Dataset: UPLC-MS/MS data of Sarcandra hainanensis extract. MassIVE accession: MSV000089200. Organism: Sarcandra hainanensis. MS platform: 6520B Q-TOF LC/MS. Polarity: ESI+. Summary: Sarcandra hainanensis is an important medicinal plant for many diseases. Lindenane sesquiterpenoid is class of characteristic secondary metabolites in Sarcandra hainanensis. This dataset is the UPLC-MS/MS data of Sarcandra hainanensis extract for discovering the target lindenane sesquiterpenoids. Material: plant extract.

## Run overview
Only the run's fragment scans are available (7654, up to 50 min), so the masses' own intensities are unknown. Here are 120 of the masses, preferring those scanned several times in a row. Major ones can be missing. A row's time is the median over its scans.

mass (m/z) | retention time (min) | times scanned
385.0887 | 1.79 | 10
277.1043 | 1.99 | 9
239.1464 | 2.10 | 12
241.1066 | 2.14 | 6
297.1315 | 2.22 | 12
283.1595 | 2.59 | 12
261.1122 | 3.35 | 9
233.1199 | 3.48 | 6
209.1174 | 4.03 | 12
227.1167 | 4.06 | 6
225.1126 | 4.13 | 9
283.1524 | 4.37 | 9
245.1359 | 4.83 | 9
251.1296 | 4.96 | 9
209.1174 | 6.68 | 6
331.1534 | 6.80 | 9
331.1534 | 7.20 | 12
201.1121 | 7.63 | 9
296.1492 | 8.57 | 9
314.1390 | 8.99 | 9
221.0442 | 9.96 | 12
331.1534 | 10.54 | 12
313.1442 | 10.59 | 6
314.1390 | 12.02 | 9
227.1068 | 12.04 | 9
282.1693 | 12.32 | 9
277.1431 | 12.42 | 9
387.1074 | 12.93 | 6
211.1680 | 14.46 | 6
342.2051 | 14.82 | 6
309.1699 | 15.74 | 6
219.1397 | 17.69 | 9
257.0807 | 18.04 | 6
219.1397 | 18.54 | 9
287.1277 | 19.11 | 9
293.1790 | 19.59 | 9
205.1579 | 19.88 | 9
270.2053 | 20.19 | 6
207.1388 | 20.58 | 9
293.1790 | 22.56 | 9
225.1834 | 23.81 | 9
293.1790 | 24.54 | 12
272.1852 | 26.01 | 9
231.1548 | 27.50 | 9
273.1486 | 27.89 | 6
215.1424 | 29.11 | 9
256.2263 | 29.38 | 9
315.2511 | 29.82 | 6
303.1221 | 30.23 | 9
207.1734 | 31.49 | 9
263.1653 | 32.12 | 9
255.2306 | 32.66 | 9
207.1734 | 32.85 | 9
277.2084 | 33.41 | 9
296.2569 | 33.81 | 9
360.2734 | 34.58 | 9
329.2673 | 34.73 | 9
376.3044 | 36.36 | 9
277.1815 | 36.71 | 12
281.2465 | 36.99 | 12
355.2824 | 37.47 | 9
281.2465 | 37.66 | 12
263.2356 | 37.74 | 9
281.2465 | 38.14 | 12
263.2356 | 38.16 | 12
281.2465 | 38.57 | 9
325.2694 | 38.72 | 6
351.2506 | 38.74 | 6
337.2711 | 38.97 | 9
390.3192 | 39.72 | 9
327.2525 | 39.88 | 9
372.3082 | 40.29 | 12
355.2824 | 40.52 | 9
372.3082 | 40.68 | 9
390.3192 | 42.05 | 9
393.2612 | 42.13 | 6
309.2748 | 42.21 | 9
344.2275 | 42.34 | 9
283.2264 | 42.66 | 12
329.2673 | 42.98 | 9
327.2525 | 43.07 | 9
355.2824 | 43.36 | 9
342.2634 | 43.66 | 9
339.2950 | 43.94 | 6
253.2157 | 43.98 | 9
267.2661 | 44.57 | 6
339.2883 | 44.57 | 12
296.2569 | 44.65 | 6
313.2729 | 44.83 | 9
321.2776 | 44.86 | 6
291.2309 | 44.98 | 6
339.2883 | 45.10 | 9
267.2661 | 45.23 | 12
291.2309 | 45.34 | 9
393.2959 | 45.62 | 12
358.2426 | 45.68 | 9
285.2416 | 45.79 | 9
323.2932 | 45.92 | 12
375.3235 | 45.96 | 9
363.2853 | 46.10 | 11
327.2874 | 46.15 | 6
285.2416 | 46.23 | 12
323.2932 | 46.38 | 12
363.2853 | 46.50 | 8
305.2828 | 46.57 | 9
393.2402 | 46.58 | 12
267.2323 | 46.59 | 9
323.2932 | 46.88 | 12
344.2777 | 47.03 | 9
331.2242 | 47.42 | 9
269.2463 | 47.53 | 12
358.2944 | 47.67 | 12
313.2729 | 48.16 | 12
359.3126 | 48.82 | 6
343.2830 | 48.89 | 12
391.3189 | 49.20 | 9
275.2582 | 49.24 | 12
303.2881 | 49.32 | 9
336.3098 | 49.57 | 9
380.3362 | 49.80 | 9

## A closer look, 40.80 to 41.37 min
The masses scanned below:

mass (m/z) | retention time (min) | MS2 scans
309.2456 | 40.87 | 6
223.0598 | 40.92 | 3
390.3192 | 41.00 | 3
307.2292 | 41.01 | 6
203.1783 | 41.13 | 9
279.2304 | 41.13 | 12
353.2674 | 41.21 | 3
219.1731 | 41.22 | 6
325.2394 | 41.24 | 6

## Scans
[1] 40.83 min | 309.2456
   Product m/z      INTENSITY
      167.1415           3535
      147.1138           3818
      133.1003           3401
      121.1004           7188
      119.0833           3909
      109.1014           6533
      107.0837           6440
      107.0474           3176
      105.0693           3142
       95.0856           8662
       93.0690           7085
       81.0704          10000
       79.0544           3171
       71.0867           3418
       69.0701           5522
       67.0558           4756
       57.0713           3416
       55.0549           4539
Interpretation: Small ions: 109.1014 C8H13+, 95.0856 C7H11+, 81.0704 C6H9+, 79.0544 C6H7+, 71.0867 C5H11+, 69.0701 C5H9+, 55.0549 C4H7+.

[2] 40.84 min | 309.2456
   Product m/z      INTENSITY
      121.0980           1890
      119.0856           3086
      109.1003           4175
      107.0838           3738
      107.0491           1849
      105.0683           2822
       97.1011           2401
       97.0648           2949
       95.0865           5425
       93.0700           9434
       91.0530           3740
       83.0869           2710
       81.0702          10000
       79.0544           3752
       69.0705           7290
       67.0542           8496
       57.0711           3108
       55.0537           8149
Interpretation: Small ions: 97.1011 C7H13+, 95.0865 C7H11+, 93.0700 C7H9+, 81.0702 C6H9+, 79.0544 C6H7+, 69.0705 C5H9+, 67.0542 C5H7+, 57.0711 C4H9+, 55.0537 C4H7+.

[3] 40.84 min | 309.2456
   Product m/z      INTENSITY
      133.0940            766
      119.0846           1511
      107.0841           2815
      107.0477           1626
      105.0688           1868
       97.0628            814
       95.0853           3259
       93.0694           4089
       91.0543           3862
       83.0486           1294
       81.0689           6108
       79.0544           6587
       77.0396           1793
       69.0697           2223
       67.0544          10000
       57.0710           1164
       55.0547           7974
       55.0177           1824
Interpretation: Small ions: 95.0853 C7H11+, 93.0694 C7H9+, 91.0543 C7H7+, 79.0544 C6H7+, 69.0697 C5H9+, 67.0544 C5H7+, 57.0710 C4H9+, 55.0547 C4H7+, 55.0177 C3H3O+.

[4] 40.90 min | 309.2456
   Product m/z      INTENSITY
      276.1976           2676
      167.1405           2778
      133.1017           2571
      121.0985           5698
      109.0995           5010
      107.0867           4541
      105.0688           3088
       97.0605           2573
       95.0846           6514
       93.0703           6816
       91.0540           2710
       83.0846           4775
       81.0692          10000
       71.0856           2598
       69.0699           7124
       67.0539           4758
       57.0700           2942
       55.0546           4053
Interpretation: Small ions: 93.0703 C7H9+, 91.0540 C7H7+, 83.0846 C6H11+, 71.0856 C5H11+, 69.0699 C5H9+, 67.0539 C5H7+, 57.0700 C4H9+, 55.0546 C4H7+.

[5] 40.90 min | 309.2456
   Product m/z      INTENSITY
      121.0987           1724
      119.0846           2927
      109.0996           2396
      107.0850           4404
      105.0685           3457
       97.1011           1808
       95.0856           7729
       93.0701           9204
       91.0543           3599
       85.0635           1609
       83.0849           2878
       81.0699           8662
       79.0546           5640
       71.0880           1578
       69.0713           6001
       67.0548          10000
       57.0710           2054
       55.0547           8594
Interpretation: Small ions: 107.0850 C8H11+, 97.1011 C7H13+, 95.0856 C7H11+, 93.0701 C7H9+, 91.0543 C7H7+, 83.0849 C6H11+, 81.0699 C6H9+, 79.0546 C6H7+, 67.0548 C5H7+, 57.0710 C4H9+, 55.0547 C4H7+.

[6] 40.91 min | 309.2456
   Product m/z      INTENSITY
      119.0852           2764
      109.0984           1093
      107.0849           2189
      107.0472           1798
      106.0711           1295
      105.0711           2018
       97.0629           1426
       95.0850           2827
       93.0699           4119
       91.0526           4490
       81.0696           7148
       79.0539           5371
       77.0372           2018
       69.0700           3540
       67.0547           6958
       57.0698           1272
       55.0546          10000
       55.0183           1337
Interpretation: Small ions: 93.0699 C7H9+, 81.0696 C6H9+, 79.0539 C6H7+, 69.0700 C5H9+, 67.0547 C5H7+, 57.0698 C4H9+, 55.0546 C4H7+, 55.0183 C3H3O+.

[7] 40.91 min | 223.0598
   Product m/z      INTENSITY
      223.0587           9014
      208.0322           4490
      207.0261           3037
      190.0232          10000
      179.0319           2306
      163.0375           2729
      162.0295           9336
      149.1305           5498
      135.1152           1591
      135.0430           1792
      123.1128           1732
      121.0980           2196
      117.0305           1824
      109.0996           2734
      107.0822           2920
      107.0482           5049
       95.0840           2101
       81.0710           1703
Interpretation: Composition C11H11O5+; not identified further.

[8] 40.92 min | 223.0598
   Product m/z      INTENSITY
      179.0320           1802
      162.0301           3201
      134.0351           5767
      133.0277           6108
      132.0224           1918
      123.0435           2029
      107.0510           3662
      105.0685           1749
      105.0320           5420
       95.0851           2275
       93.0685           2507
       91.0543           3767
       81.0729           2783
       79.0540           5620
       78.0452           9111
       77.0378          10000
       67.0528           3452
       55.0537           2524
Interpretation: [M+H]+ of C11H10O5. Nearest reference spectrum Isofraxidin, COc1cc2ccc(=O)oc2c(OC)c1O; the fit is partial, so an isomer is as likely. Ambiguous: Fraxidin (COc1cc2ccc(=O)oc2c(O)c1OC) fits too. Belongs to Phenylpropanoids and polyketides > Coumarins and derivatives.
Annotated peaks:
77.0378 C6H5+
79.0540 C6H7+
105.0320 C7H5O+
123.0435 C7H7O2+
133.0277 C8H5O2+ loss of C3H6O3
179.0320 C9H7O4+ loss of C2H4O

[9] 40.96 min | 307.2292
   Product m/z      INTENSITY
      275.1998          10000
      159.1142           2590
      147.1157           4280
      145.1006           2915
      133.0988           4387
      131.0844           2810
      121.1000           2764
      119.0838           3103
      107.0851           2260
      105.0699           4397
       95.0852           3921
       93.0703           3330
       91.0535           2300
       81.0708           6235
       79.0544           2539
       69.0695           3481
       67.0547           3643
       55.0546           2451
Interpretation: Small ions: 107.0851 C8H11+, 105.0699 C8H9+, 95.0852 C7H11+, 93.0703 C7H9+, 81.0708 C6H9+, 79.0544 C6H7+, 69.0695 C5H9+, 67.0547 C5H7+, 55.0546 C4H7+.

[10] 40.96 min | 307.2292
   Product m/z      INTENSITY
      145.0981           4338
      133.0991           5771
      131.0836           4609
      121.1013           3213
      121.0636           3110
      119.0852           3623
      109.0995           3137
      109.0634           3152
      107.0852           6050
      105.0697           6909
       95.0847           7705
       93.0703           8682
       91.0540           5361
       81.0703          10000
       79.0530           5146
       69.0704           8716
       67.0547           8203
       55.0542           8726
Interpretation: Tentative formulas, best first: C16H35O3S+, score 0.70. Top candidate: [M+H]+ of C16H34O3S. If C16H35O3S+: assigned ions: 119.0852 C9H11+, 109.0995 C8H13+, 109.0634 C7H9O+, 107.0852 C8H11+, 105.0697 C8H9+, 95.0847 C7H11+, 93.0703 C7H9+, 91.0540 C7H7+, 81.0703 C6H9+, 79.0530 C6H7+, 69.0704 C5H9+, 67.0547 C5H7+, 55.0542 C4H7+.

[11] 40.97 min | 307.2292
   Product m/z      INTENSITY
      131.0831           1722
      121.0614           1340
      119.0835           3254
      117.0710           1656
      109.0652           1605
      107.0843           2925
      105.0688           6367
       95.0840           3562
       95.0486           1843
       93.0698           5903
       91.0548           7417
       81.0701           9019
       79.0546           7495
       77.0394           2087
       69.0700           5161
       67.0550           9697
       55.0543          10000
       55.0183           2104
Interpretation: Small ions: 93.0698 C7H9+, 81.0701 C6H9+, 79.0546 C6H7+, 69.0700 C5H9+, 67.0550 C5H7+, 55.0543 C4H7+, 55.0183 C3H3O+. Tentative formulas, best first: C16H35O3S+, score 0.29.

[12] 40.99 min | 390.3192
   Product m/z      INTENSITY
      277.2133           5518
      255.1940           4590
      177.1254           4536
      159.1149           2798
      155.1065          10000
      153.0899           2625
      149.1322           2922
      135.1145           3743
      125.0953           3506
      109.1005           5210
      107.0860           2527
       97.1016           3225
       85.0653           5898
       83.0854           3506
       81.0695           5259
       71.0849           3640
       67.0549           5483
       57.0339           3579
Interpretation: C21H44NO5+; most likely C21H40O5 as [M+NH4]+. No structure assigned. Estimated probability 0.73.
Annotated peaks:
57.0339 C3H5O+
67.0549 C5H7+
71.0849 C5H11+
81.0695 C6H9+
83.0854 C6H11+
85.0653 C5H9O+
97.1016 C7H13+
107.0860 C8H11+
109.1005 C8H13+
125.0953 C8H13O+
149.1322 C11H17+
153.0899 C9H13O2+
155.1065 C9H15O2+
159.1149 C12H15+
177.1254 C12H17O+
277.2133 C18H29O2+

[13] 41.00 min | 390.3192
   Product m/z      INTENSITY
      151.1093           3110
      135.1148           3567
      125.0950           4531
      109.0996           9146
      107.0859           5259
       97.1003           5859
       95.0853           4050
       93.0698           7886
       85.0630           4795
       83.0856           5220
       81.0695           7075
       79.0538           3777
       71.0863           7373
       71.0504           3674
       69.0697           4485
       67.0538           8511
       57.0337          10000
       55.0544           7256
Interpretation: C21H44NO5+; most likely C21H40O5 as [M+NH4]+. No structure assigned. Estimated probability 0.78.
Annotated peaks:
55.0544 C4H7+
57.0337 C3H5O+
67.0538 C5H7+
69.0697 C5H9+
71.0863 C5H11+
79.0538 C6H7+
81.0695 C6H9+
83.0856 C6H11+
85.0630 C5H9O+
93.0698 C7H9+
95.0853 C7H11+
97.1003 C7H13+
107.0859 C8H11+
109.0996 C8H13+
125.0950 C8H13O+
135.1148 C10H15+

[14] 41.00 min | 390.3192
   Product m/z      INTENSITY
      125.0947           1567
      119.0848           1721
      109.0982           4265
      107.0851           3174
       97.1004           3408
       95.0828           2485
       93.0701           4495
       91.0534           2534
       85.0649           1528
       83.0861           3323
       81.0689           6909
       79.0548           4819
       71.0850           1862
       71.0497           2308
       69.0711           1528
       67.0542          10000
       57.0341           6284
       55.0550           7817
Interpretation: C21H44NO5+; most likely C21H40O5 as [M+NH4]+. No structure assigned. Estimated probability 0.77.
Annotated peaks:
55.0550 C4H7+
57.0341 C3H5O+
67.0542 C5H7+
71.0497 C4H7O+
71.0850 C5H11+
79.0548 C6H7+
81.0689 C6H9+
83.0861 C6H11+
85.0649 C5H9O+
91.0534 C7H7+
93.0701 C7H9+
97.1004 C7H13+
107.0851 C8H11+
119.0848 C9H11+
125.0947 C8H13O+

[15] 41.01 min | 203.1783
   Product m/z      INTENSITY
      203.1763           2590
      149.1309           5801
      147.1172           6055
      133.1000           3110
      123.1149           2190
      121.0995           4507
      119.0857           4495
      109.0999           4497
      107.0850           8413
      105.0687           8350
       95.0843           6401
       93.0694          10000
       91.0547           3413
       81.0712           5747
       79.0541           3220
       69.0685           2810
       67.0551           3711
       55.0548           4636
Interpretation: Composition C15H23+; not identified further. Estimated probability 1.00.
Annotated peaks:
55.0548 C4H7+
67.0551 C5H7+
69.0685 C5H9+
79.0541 C6H7+
91.0547 C7H7+
93.0694 C7H9+
95.0843 C7H11+
105.0687 C8H9+ loss of C7H14
107.0850 C8H11+ loss of C7H12
109.0999 C8H13+ loss of C7H10
119.0857 C9H11+ loss of C6H12
123.1149 C9H15+ loss of C6H8
147.1172 C11H15+ loss of C4H8
149.1309 C11H17+ loss of C4H6
203.1763 precursor

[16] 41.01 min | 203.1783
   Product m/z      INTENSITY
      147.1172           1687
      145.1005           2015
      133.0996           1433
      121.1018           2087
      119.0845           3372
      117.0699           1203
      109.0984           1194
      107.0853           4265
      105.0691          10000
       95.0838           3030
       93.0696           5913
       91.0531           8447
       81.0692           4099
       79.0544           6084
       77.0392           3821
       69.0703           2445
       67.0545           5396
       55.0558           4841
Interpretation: Composition C15H23+; not identified further. Estimated probability 1.00.
Annotated peaks:
67.0545 C5H7+
69.0703 C5H9+
77.0392 C6H5+
79.0544 C6H7+
81.0692 C6H9+
91.0531 C7H7+
93.0696 C7H9+
95.0838 C7H11+
105.0691 C8H9+ loss of C7H14
107.0853 C8H11+ loss of C7H12
117.0699 C9H9+ loss of C6H14
119.0845 C9H11+ loss of C6H12
147.1172 C11H15+ loss of C4H8

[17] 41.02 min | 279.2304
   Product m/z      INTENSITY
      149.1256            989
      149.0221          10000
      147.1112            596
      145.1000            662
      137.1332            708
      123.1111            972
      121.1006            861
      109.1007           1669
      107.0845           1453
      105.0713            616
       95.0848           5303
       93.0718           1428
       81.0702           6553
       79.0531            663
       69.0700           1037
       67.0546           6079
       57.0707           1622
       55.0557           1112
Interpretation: Composition C18H31O2+; not identified further. Estimated probability 1.00. Likely class: Fatty Acyls.
Annotated peaks:
57.0707 C4H9+
67.0546 C5H7+
69.0700 C5H9+
79.0531 C6H7+
81.0702 C6H9+
95.0848 C7H11+
107.0845 C8H11+
109.1007 C8H13+
137.1332 C10H17+

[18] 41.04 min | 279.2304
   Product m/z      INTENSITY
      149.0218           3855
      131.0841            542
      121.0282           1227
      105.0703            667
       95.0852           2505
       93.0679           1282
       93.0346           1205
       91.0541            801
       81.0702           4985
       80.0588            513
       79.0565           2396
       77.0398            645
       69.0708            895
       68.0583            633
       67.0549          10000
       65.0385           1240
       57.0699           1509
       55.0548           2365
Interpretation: C18H31O2+; most likely C18H30O2 as [M+H]+. No structure assigned. Estimated probability 0.71. Likely class: Fatty Acyls.
Annotated peaks:
55.0548 C4H7+
57.0699 C4H9+
65.0385 C5H5+
67.0549 C5H7+
69.0708 C5H9+
81.0702 C6H9+
91.0541 C7H7+
93.0679 C7H9+
95.0852 C7H11+
105.0703 C8H9+

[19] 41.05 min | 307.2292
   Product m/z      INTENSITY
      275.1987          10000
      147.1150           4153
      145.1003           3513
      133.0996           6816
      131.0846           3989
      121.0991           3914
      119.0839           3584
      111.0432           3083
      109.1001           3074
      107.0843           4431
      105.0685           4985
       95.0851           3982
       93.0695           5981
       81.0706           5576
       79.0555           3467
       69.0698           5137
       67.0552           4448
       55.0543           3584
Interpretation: Small ions: 95.0851 C7H11+, 93.0695 C7H9+, 81.0706 C6H9+, 69.0698 C5H9+, 67.0552 C5H7+, 55.0543 C4H7+.

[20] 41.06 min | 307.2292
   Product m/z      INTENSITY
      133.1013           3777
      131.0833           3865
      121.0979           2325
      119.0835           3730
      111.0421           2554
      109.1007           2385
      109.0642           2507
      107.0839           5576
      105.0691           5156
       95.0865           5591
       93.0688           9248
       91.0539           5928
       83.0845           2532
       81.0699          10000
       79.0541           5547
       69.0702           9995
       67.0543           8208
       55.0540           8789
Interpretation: Tentative formulas, best first: C16H35O3S+, score 0.69. Top candidate: [M+H]+ of C16H34O3S. If C16H35O3S+: fragments: 119.0835 C9H11+, 109.1007 C8H13+, 109.0642 C7H9O+, 107.0839 C8H11+, 105.0691 C8H9+, 95.0865 C7H11+, 93.0688 C7H9+, 91.0539 C7H7+, 83.0845 C6H11+, 81.0699 C6H9+, 79.0541 C6H7+, 69.0702 C5H9+, 67.0543 C5H7+, 55.0540 C4H7+.

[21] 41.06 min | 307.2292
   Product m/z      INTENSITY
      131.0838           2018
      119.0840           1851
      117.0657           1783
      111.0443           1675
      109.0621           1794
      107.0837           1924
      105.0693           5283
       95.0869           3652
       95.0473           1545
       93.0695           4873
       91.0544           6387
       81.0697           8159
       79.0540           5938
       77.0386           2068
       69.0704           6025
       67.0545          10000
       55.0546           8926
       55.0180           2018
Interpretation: Tentative formulas, best first: C16H35O3S+, score 0.67. Top candidate: [M+H]+ of C16H34O3S. If C16H35O3S+: peaks explained: 119.0840 C9H11+, 107.0837 C8H11+, 105.0693 C8H9+, 95.0473 C6H7O+, 93.0695 C7H9+, 91.0544 C7H7+, 81.0697 C6H9+, 79.0540 C6H7+, 77.0386 C6H5+, 69.0704 C5H9+, 67.0545 C5H7+, 55.0546 C4H7+, 55.0180 C3H3O+.

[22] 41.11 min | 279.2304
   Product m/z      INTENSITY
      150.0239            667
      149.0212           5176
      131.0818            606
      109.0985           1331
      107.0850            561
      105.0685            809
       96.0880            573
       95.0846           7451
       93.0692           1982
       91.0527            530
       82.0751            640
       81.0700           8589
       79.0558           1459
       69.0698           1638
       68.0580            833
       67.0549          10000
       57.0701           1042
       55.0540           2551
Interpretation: A weak lead: FA 18:2;O, C18H32O3, [M+H-H2O]+. Estimated probability 0.54.
Annotated peaks:
55.0540 C4H7+
57.0701 C4H9+
67.0549 C5H7+
69.0698 C5H9+
81.0700 C6H9+
91.0527 C7H7+
93.0692 C7H9+
95.0846 C7H11+
105.0685 C8H9+
107.0850 C8H11+

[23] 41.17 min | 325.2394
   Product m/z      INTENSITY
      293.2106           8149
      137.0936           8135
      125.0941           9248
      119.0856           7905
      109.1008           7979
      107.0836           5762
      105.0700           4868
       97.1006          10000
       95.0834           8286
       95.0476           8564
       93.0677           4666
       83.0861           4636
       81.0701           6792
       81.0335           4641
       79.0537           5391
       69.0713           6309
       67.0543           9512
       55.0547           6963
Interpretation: C19H33O4+; most likely C19H32O4 as [M+H]+. No structure assigned. Estimated probability 0.89.
Annotated peaks:
55.0547 C4H7+
67.0543 C5H7+
79.0537 C6H7+
81.0335 C5H5O+
81.0701 C6H9+
83.0861 C6H11+
95.0476 C6H7O+
97.1006 C7H13+
105.0700 C8H9+
107.0836 C8H11+
109.1008 C8H13+
119.0856 C9H11+
125.0941 C8H13O+
293.2106 C18H29O3+ loss of CH4O

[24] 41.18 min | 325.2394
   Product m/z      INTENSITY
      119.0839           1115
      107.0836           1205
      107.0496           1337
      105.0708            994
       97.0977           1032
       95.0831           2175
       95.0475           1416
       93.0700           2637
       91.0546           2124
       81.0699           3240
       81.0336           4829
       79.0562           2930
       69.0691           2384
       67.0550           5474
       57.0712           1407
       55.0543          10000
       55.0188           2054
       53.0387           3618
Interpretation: Small ions: 93.0700 C7H9+, 91.0546 C7H7+, 81.0699 C6H9+, 69.0691 C5H9+, 67.0550 C5H7+, 57.0712 C4H9+, 55.0543 C4H7+, 55.0188 C3H3O+, 53.0387 C4H5+.

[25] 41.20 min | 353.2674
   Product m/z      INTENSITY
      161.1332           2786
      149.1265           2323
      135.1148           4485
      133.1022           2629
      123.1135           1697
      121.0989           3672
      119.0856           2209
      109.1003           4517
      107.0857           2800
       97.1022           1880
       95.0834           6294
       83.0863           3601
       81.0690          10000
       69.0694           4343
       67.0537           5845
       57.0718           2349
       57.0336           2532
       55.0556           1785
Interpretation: Probably MG 18:3, C21H36O4, as [M+H]+. Estimated probability 0.88.
Annotated peaks:
57.0336 C3H5O+
67.0537 C5H7+
69.0694 C5H9+
81.0690 C6H9+
83.0863 C6H11+
97.1022 C7H13+
107.0857 C8H11+
109.1003 C8H13+
119.0856 C9H11+
135.1148 C10H15+
161.1332 C12H17+

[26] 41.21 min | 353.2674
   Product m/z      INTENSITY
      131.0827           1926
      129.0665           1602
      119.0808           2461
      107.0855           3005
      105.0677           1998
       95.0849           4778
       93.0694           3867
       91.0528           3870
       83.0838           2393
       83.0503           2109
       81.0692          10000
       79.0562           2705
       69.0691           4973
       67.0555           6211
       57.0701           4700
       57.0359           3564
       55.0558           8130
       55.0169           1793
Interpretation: Probably MG 18:3, C21H36O4, as [M+H]+. Estimated probability 0.74.
Annotated peaks:
55.0169 C3H3O+
57.0701 C4H9+
67.0555 C5H7+
69.0691 C5H9+
81.0692 C6H9+
83.0503 C5H7O+
83.0838 C6H11+
91.0528 C7H7+
93.0694 C7H9+
95.0849 C7H11+
107.0855 C8H11+

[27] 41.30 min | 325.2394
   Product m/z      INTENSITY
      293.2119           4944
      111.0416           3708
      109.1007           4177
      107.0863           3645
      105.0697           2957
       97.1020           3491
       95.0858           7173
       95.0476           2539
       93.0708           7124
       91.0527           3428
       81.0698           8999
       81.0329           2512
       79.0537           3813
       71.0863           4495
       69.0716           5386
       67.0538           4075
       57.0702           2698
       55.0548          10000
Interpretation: Neutral losses: CH4O to 293.2119. Small ions: 109.1007 C8H13+, 107.0863 C8H11+, 105.0697 C8H9+, 97.1020 C7H13+, 95.0858 C7H11+, 93.0708 C7H9+, 81.0698 C6H9+, 71.0863 C5H11+, 57.0702 C4H9+, 55.0548 C4H7+.

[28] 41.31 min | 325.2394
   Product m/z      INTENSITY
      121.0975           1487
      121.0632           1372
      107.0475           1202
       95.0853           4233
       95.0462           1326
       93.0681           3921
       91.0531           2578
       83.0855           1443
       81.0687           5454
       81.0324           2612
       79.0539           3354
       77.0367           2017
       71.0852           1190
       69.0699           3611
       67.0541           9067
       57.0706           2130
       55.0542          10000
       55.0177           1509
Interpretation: Small ions: 95.0853 C7H11+, 83.0855 C6H11+, 79.0539 C6H7+, 71.0852 C5H11+, 69.0699 C5H9+, 67.0541 C5H7+, 57.0706 C4H9+, 55.0542 C4H7+, 55.0177 C3H3O+.

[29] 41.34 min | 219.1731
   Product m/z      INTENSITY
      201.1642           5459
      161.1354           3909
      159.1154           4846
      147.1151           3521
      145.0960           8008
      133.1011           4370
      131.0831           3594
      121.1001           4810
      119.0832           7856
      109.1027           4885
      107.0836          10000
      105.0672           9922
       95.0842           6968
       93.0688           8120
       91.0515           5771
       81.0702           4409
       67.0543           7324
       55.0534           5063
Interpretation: Composition C15H23O+; not identified further.

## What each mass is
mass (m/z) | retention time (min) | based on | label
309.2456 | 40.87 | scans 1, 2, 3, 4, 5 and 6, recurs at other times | unassigned (perhaps background, or a peak's tail)
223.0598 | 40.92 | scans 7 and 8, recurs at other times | tentatively Isofraxidin or an isomer, C11H10O5 [M+H]+ (perhaps background, or a peak's tail)
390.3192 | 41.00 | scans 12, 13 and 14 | probably C21H40O5 [M+NH4]+
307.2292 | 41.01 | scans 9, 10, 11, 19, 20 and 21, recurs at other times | unassigned (perhaps background, or a peak's tail)
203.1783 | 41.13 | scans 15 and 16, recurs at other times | C15H23+ (perhaps background, or a peak's tail)
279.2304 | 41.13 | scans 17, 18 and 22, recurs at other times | tentatively FA 18:2;O, C18H32O3 [M+H-H2O]+ (perhaps background, or a peak's tail)
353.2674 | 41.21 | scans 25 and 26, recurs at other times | likely MG 18:3, C21H36O4 [M+H]+ (perhaps background, or a peak's tail)
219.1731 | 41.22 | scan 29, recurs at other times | probably C15H23O+ (perhaps background, or a peak's tail)
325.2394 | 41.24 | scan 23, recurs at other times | probably C19H32O4 [M+H]+ (perhaps background, or a peak's tail)